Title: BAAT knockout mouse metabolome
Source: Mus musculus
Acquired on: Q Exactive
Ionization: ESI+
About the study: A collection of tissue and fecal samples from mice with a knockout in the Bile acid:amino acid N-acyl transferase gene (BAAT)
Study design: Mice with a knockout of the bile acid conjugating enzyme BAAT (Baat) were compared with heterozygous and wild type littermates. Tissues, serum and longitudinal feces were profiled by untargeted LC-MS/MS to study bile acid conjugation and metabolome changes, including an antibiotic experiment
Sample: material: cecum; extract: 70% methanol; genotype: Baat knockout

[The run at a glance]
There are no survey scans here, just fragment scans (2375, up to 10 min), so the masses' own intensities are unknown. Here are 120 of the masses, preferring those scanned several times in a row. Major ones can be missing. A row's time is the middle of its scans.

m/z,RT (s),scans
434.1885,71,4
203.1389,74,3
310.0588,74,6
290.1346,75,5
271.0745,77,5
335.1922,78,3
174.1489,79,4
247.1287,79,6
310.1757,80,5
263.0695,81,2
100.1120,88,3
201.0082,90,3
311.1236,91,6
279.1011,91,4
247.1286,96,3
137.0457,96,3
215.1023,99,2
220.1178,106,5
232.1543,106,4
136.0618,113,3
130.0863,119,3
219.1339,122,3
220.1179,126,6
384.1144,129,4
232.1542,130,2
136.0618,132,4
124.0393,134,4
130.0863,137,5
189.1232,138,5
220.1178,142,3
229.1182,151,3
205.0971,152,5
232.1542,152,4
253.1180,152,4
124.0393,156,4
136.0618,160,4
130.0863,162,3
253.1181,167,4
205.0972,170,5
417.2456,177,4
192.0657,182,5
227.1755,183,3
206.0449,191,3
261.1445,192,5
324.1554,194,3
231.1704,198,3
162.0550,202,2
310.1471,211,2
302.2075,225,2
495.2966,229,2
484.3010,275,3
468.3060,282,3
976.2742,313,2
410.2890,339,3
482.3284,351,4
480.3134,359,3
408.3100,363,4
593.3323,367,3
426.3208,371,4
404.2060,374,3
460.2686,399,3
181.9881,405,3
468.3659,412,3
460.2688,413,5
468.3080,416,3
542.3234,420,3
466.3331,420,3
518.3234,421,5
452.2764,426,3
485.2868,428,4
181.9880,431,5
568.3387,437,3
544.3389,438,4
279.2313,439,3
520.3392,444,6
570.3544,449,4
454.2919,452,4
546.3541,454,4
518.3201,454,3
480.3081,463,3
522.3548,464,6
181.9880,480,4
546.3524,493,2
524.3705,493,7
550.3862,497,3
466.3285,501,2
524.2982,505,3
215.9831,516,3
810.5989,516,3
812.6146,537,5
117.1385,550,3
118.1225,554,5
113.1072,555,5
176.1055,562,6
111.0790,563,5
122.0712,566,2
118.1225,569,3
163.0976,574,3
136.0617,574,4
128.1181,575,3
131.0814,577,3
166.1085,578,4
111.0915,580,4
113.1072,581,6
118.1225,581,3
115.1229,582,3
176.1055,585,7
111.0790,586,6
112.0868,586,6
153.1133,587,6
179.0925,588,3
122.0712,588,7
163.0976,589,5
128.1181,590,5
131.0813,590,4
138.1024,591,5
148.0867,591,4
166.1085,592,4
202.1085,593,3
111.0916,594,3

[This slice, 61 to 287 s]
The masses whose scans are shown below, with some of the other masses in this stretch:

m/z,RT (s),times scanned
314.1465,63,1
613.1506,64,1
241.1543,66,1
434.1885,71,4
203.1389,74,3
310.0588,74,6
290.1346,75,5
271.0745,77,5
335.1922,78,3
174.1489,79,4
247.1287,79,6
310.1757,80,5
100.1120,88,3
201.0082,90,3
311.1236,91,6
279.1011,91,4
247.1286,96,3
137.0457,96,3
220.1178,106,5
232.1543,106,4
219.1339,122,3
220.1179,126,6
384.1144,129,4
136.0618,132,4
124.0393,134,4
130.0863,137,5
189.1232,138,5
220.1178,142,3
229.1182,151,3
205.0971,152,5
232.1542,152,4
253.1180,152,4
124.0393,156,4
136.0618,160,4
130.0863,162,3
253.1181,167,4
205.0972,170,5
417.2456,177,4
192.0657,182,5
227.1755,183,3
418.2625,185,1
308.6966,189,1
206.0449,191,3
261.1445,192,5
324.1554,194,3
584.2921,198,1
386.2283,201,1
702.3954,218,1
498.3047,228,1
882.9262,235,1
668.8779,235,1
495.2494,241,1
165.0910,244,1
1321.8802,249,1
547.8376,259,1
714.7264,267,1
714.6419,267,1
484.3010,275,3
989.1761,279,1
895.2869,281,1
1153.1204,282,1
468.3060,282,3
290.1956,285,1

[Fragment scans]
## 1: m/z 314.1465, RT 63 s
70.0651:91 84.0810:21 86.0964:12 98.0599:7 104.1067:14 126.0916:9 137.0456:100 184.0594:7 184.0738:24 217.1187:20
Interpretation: Small ions: 137.0456 C5H5N4O+, 126.0916 C7H12NO+, 104.1067 C5H14NO+, 98.0599 C5H8NO+, 86.0964 C5H12N+, 84.0810 C5H10N+, 70.0651 C4H8N+. Commonly read as 84.0810 (lysine or pipecolate immonium), 70.0651 (proline immonium), though other structures fit.

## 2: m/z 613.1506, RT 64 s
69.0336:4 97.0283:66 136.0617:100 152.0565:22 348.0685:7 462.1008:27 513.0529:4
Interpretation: Likely formula C20H25N10O11P ([M+H]+, ion C20H26N10O11P+). Class: Purine nucleotides.
Annotated peaks: 152.0565 = C5H6N5O+; 136.0617 = C5H6N5+; 97.0283 = C5H5O2+; 69.0336 = C4H5O+
Ranked candidates for C20H25N10O11P [M+H]+: Nc1nc2c(ncn2C2OC(CO)C(OP(=O)(O)OCC3OC(n4cnc5c(N)ncnc54)C(O)C3O)C2O)c(=O)[nH]1: 0.14; Nc1nc2c(ncn2C2OC(CO)C(O)C2OP(=O)(O)OCC2OC(n3cnc4c(N)ncnc43)C(O)C2O)c(=O)[nH]1: 0.10; Nc1nc2c(ncn2C2OC(COP(=O)(O)OC3C(CO)OC(n4cnc5c(N)ncnc54)C3O)C(O)C2O)c(=O)[nH]1: 0.08; not listed: 0.68

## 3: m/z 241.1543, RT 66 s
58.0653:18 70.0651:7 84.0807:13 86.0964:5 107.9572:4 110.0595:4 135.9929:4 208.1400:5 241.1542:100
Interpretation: Ion formula C12H21N2O3+; adduct and structure open.
Annotated peaks: 241.1542 = C12H21N2O3+ (precursor); 110.0595 = C6H8NO+; 86.0964 = C5H12N+; 84.0807 = C5H10N+; 70.0651 = C4H8N+; 58.0653 = C3H8N+

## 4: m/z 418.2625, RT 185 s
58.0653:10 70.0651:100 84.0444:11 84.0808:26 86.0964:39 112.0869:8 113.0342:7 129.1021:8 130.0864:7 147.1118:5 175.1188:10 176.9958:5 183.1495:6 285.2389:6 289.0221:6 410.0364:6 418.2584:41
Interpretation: Small ions: 130.0864 C6H12NO2+, 129.1021 C6H13N2O+, 113.0342 C4H5N2O2+, 112.0869 C5H10N3+, 86.0964 C5H12N+, 84.0808 C5H10N+, 84.0444 C4H6NO+, 70.0651 C4H8N+, 58.0653 C3H8N+. Commonly read as 86.0964 (leucine or isoleucine immonium), 84.0808 (lysine or pipecolate immonium), 70.0651 (proline immonium), though other structures fit.

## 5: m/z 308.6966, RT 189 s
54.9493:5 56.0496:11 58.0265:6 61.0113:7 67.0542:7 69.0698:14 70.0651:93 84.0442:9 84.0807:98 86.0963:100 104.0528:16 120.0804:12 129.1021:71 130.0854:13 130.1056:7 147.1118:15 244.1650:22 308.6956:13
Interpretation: Small ions: 86.0963 C5H12N+, 84.0807 C5H10N+, 84.0442 C4H6NO+, 70.0651 C4H8N+, 69.0698 C5H9+, 67.0542 C5H7+, 56.0496 C3H6N+. Commonly read as 86.0963 (leucine or isoleucine immonium), 84.0807 (lysine or pipecolate immonium), 70.0651 (proline immonium), though other structures fit.

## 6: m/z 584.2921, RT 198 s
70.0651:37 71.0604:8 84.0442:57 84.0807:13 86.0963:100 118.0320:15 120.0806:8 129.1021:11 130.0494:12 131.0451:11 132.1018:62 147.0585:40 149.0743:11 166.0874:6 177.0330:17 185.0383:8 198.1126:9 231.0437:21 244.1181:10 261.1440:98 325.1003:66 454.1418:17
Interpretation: Small ions: 132.1018 C6H14NO2+, 130.0494 C5H8NO3+, 129.1021 C6H13N2O+, 120.0806 C8H10N+, 86.0963 C5H12N+, 84.0807 C5H10N+, 84.0442 C4H6NO+, 71.0604 C3H7N2+, 70.0651 C4H8N+. Commonly read as 86.0963 (leucine or isoleucine immonium), 84.0442 (glutamate or glutamine fragment), 70.0651 (proline immonium), though other structures fit.

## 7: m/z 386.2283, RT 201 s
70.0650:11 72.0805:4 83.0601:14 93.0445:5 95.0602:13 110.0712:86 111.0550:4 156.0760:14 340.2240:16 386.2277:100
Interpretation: Tentative composition C18H32N3O6+. Class: Carboxylic acids and derivatives.
Annotated peaks: 386.2277 = C18H32N3O6+ (precursor); 156.0760 = C6H10N3O2+; 111.0550 = C5H7N2O+; 110.0712 = C5H8N3+; 95.0602 = C5H7N2+; 93.0445 = C5H5N2+; 83.0601 = C4H7N2+; 72.0805 = C4H10N+; 70.0650 = C4H8N+

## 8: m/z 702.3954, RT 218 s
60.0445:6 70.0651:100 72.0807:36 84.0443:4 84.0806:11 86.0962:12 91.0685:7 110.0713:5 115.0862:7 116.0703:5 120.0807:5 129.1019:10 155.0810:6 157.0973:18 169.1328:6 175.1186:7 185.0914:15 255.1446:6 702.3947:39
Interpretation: Tentative formulas, best first: C37H56N3O10+, score 0.10. Small ions: 157.0973 C7H13N2O2+, 155.0810 C7H11N2O2+, 129.1019 C6H13N2O+, 120.0807 C8H10N+, 115.0862 C5H11N2O+, 86.0962 C5H12N+, 84.0806 C5H10N+, 72.0807 C4H10N+, 70.0651 C4H8N+, 60.0445 C2H6NO+. Commonly read as 70.0651 (proline immonium), though other structures fit.

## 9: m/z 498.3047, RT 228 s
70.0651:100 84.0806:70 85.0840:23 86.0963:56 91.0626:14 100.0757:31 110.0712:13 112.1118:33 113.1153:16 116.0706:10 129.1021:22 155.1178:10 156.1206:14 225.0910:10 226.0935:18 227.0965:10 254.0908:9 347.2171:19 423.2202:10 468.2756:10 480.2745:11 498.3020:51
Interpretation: Small ions: 155.1178 C8H15N2O+, 129.1021 C6H13N2O+, 116.0706 C5H10NO2+, 112.1118 C7H14N+, 110.0712 C5H8N3+, 100.0757 C5H10NO+, 86.0963 C5H12N+, 84.0806 C5H10N+, 70.0651 C4H8N+. Commonly read as 86.0963 (leucine or isoleucine immonium), 84.0806 (lysine or pipecolate immonium), 70.0651 (proline immonium), though other structures fit.

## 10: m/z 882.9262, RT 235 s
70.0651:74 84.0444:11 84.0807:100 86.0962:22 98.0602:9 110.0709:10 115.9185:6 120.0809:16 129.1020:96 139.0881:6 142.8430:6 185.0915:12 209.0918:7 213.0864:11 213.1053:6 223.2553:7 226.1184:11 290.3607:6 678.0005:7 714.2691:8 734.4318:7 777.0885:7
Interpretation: Small ions: 129.1020 C6H13N2O+, 120.0809 C8H10N+, 110.0709 C5H8N3+, 98.0602 C5H8NO+, 86.0962 C5H12N+, 84.0807 C5H10N+, 84.0444 C4H6NO+, 70.0651 C4H8N+. Commonly read as 120.0809 (phenylalanine immonium), 86.0962 (leucine or isoleucine immonium), 84.0807 (lysine or pipecolate immonium), though other structures fit.

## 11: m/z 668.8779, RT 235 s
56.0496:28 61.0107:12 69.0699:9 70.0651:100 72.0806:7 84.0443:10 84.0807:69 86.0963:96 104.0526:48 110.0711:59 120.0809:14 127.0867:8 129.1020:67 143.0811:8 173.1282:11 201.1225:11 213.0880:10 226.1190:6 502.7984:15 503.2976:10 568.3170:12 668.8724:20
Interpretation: Small ions: 173.1282 C8H17N2O2+, 143.0811 C6H11N2O2+, 129.1020 C6H13N2O+, 127.0867 C6H11N2O+, 120.0809 C8H10N+, 110.0711 C5H8N3+, 86.0963 C5H12N+, 84.0807 C5H10N+, 84.0443 C4H6NO+, 72.0806 C4H10N+, 70.0651 C4H8N+, 69.0699 C5H9+, 56.0496 C3H6N+. Commonly read as 110.0711 (histidine immonium), 86.0963 (leucine or isoleucine immonium), 84.0807 (lysine or pipecolate immonium), though other structures fit.

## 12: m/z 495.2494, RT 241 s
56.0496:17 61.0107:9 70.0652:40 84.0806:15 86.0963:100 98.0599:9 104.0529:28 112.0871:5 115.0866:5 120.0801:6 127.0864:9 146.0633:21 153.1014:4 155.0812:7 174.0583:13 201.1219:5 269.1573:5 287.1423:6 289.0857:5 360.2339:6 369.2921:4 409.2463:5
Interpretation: Small ions: 155.0812 C7H11N2O2+, 127.0864 C6H11N2O+, 120.0801 C8H10N+, 115.0866 C5H11N2O+, 98.0599 C5H8NO+, 86.0963 C5H12N+, 84.0806 C5H10N+, 70.0652 C4H8N+, 56.0496 C3H6N+. Commonly read as 86.0963 (leucine or isoleucine immonium), 70.0652 (proline immonium), though other structures fit.

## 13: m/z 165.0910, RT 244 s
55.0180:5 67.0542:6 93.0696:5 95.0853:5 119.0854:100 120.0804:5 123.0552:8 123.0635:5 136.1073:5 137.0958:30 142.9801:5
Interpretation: Likely formula C10H12O2 ([M+H]+, ion C10H13O2+).
Annotated peaks: 137.0958 = C9H13O+ (CO lost); 119.0854 = C9H11+ (CH2O2 lost); 95.0853 = C7H11+ (C3H2O2 lost); 93.0696 = C7H9+ (C3H4O2 lost); 67.0542 = C5H7+ (C5H6O2 lost); 55.0180 = C3H3O+

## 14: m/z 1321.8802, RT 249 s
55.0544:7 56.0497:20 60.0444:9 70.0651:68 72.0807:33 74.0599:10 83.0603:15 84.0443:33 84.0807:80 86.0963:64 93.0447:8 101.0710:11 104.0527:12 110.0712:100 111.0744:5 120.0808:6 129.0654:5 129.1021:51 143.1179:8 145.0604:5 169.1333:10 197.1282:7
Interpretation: Small ions: 169.1333 C9H17N2O+, 145.0604 C5H9N2O3+, 143.1179 C7H15N2O+, 129.1021 C6H13N2O+, 129.0654 C5H9N2O2+, 120.0808 C8H10N+, 110.0712 C5H8N3+, 101.0710 C4H9N2O+, 93.0447 C5H5N2+, 86.0963 C5H12N+, 84.0807 C5H10N+, 84.0443 C4H6NO+, 83.0603 C4H7N2+, 74.0599 C3H8NO+, 72.0807 C4H10N+, 70.0651 C4H8N+, 60.0444 C2H6NO+, 56.0497 C3H6N+, 55.0544 C4H7+. Commonly read as 110.0712 (histidine immonium), 86.0963 (leucine or isoleucine immonium), 84.0807 (lysine or pipecolate immonium), though other structures fit.

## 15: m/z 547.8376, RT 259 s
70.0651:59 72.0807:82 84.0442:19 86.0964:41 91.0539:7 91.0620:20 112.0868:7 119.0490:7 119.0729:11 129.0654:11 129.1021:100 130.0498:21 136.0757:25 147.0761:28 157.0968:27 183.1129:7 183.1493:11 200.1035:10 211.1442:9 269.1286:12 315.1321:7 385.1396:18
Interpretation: Small ions: 157.0968 C7H13N2O2+, 147.0761 C5H11N2O3+, 136.0757 C8H10NO+, 130.0498 C5H8NO3+, 129.1021 C6H13N2O+, 129.0654 C5H9N2O2+, 112.0868 C5H10N3+, 91.0539 C7H7+, 86.0964 C5H12N+, 84.0442 C4H6NO+, 72.0807 C4H10N+, 70.0651 C4H8N+. Commonly read as 136.0757 (tyrosine immonium), 86.0964 (leucine or isoleucine immonium), 84.0442 (glutamate or glutamine fragment), though other structures fit.

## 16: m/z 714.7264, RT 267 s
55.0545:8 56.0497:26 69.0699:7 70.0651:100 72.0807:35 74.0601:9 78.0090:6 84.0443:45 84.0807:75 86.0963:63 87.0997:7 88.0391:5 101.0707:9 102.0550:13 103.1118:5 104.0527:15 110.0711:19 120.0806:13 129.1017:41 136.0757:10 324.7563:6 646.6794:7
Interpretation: Small ions: 136.0757 C8H10NO+, 129.1017 C6H13N2O+, 120.0806 C8H10N+, 110.0711 C5H8N3+, 103.1118 C6H15O+, 102.0550 C4H8NO2+, 101.0707 C4H9N2O+, 88.0391 C3H6NO2+, 86.0963 C5H12N+, 84.0807 C5H10N+, 84.0443 C4H6NO+, 74.0601 C3H8NO+, 72.0807 C4H10N+, 70.0651 C4H8N+, 69.0699 C5H9+, 56.0497 C3H6N+, 55.0545 C4H7+. Commonly read as 110.0711 (histidine immonium), 86.0963 (leucine or isoleucine immonium), 84.0807 (lysine or pipecolate immonium), though other structures fit.

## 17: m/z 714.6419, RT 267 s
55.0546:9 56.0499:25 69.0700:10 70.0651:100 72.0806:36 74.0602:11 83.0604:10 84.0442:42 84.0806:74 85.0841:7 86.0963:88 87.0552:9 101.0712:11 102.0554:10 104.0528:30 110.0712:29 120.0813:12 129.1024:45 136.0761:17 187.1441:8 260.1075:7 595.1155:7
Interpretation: Tentative formulas, best first: C43H88NO4S+, score 0.08. Small ions: 136.0761 C8H10NO+, 129.1024 C6H13N2O+, 110.0712 C5H8N3+, 102.0554 C4H8NO2+, 101.0712 C4H9N2O+, 87.0552 C3H7N2O+, 86.0963 C5H12N+, 84.0806 C5H10N+, 84.0442 C4H6NO+, 83.0604 C4H7N2+, 74.0602 C3H8NO+, 72.0806 C4H10N+, 70.0651 C4H8N+, 69.0700 C5H9+, 56.0499 C3H6N+, 55.0546 C4H7+. Commonly read as 136.0761 (tyrosine immonium), 110.0712 (histidine immonium), 86.0963 (leucine or isoleucine immonium), though other structures fit.

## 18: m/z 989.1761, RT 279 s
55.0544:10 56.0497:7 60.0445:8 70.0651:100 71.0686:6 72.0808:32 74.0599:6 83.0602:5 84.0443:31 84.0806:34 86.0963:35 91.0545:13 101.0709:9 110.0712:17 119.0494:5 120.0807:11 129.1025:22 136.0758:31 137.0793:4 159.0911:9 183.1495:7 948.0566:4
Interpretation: Small ions: 159.0911 C10H11N2+, 136.0758 C8H10NO+, 129.1025 C6H13N2O+, 120.0807 C8H10N+, 110.0712 C5H8N3+, 101.0709 C4H9N2O+, 91.0545 C7H7+, 86.0963 C5H12N+, 84.0806 C5H10N+, 84.0443 C4H6NO+, 83.0602 C4H7N2+, 74.0599 C3H8NO+, 72.0808 C4H10N+, 70.0651 C4H8N+, 60.0445 C2H6NO+, 56.0497 C3H6N+, 55.0544 C4H7+. Commonly read as 136.0758 (tyrosine immonium), 110.0712 (histidine immonium), 86.0963 (leucine or isoleucine immonium), though other structures fit.

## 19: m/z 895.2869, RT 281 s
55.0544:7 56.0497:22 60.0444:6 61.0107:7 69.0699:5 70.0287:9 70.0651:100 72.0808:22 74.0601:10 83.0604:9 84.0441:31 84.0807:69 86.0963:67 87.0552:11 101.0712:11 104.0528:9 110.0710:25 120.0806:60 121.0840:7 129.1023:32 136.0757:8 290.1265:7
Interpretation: Small ions: 136.0757 C8H10NO+, 129.1023 C6H13N2O+, 120.0806 C8H10N+, 110.0710 C5H8N3+, 101.0712 C4H9N2O+, 87.0552 C3H7N2O+, 86.0963 C5H12N+, 84.0807 C5H10N+, 84.0441 C4H6NO+, 83.0604 C4H7N2+, 74.0601 C3H8NO+, 72.0808 C4H10N+, 70.0651 C4H8N+, 70.0287 C3H4NO+, 69.0699 C5H9+, 60.0444 C2H6NO+, 56.0497 C3H6N+, 55.0544 C4H7+. Commonly read as 120.0806 (phenylalanine immonium), 110.0710 (histidine immonium), 86.0963 (leucine or isoleucine immonium), though other structures fit.

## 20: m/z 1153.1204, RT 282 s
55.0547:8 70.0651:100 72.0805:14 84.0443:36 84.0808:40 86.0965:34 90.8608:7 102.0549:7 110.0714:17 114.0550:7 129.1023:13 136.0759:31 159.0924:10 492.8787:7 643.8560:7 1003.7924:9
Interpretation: Small ions: 136.0759 C8H10NO+, 129.1023 C6H13N2O+, 114.0550 C5H8NO2+, 110.0714 C5H8N3+, 102.0549 C4H8NO2+, 86.0965 C5H12N+, 84.0808 C5H10N+, 84.0443 C4H6NO+, 72.0805 C4H10N+, 70.0651 C4H8N+, 55.0547 C4H7+. Commonly read as 136.0759 (tyrosine immonium), 110.0714 (histidine immonium), 86.0965 (leucine or isoleucine immonium), though other structures fit.

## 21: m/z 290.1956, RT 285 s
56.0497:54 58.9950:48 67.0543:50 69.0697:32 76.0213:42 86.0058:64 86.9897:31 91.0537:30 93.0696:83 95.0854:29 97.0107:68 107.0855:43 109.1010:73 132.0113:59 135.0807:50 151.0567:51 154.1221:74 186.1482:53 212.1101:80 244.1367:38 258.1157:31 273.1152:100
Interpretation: Ion formula C14H28NO5+; adduct and structure open. A better scan would help confirm this.

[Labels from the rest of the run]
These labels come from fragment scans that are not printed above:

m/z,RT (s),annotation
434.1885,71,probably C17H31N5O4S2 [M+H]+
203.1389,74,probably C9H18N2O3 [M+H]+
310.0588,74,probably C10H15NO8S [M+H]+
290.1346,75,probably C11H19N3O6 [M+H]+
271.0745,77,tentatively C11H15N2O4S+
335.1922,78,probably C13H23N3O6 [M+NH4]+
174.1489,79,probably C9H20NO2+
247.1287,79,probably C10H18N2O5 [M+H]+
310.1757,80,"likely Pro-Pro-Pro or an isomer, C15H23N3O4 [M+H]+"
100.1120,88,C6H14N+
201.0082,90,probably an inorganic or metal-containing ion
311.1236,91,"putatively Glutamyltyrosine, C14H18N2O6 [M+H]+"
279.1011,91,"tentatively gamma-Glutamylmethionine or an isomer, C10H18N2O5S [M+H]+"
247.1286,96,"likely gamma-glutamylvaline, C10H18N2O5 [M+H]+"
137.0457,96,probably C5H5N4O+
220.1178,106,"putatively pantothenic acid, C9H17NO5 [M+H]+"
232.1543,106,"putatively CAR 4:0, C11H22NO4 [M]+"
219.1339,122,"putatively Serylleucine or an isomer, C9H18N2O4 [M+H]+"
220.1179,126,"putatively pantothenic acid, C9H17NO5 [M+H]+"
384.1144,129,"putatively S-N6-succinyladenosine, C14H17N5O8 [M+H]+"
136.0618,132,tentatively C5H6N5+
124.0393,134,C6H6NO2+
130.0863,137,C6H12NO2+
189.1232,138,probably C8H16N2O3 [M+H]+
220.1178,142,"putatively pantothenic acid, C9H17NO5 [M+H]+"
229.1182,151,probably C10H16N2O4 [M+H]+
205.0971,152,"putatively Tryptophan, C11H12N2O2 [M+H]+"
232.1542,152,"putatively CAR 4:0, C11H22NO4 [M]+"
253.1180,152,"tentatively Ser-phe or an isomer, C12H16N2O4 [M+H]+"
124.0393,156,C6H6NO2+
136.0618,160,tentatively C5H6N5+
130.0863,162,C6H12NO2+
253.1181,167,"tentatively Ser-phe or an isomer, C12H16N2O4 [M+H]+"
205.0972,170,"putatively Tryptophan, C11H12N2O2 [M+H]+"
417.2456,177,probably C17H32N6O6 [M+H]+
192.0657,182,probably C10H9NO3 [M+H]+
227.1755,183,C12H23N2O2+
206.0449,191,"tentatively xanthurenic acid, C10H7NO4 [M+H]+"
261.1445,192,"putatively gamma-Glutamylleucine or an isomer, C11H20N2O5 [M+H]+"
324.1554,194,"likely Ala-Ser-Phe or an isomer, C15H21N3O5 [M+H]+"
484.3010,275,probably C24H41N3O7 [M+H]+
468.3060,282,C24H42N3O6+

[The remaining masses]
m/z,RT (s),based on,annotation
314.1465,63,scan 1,unassigned
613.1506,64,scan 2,probably C20H25N10O11P [M+H]+
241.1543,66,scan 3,C12H21N2O3+
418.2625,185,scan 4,unassigned
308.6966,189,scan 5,unassigned
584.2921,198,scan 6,unassigned
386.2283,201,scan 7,tentatively C18H32N3O6+
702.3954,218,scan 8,unassigned
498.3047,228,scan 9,unassigned
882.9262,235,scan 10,unassigned
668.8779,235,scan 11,unassigned
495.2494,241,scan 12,unassigned
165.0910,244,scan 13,probably C10H12O2 [M+H]+
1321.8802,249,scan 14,unassigned
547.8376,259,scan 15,unassigned
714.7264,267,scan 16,unassigned
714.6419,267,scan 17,unassigned
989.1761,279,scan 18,unassigned
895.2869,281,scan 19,unassigned
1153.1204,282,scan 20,unassigned
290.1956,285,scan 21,probably C14H28NO5+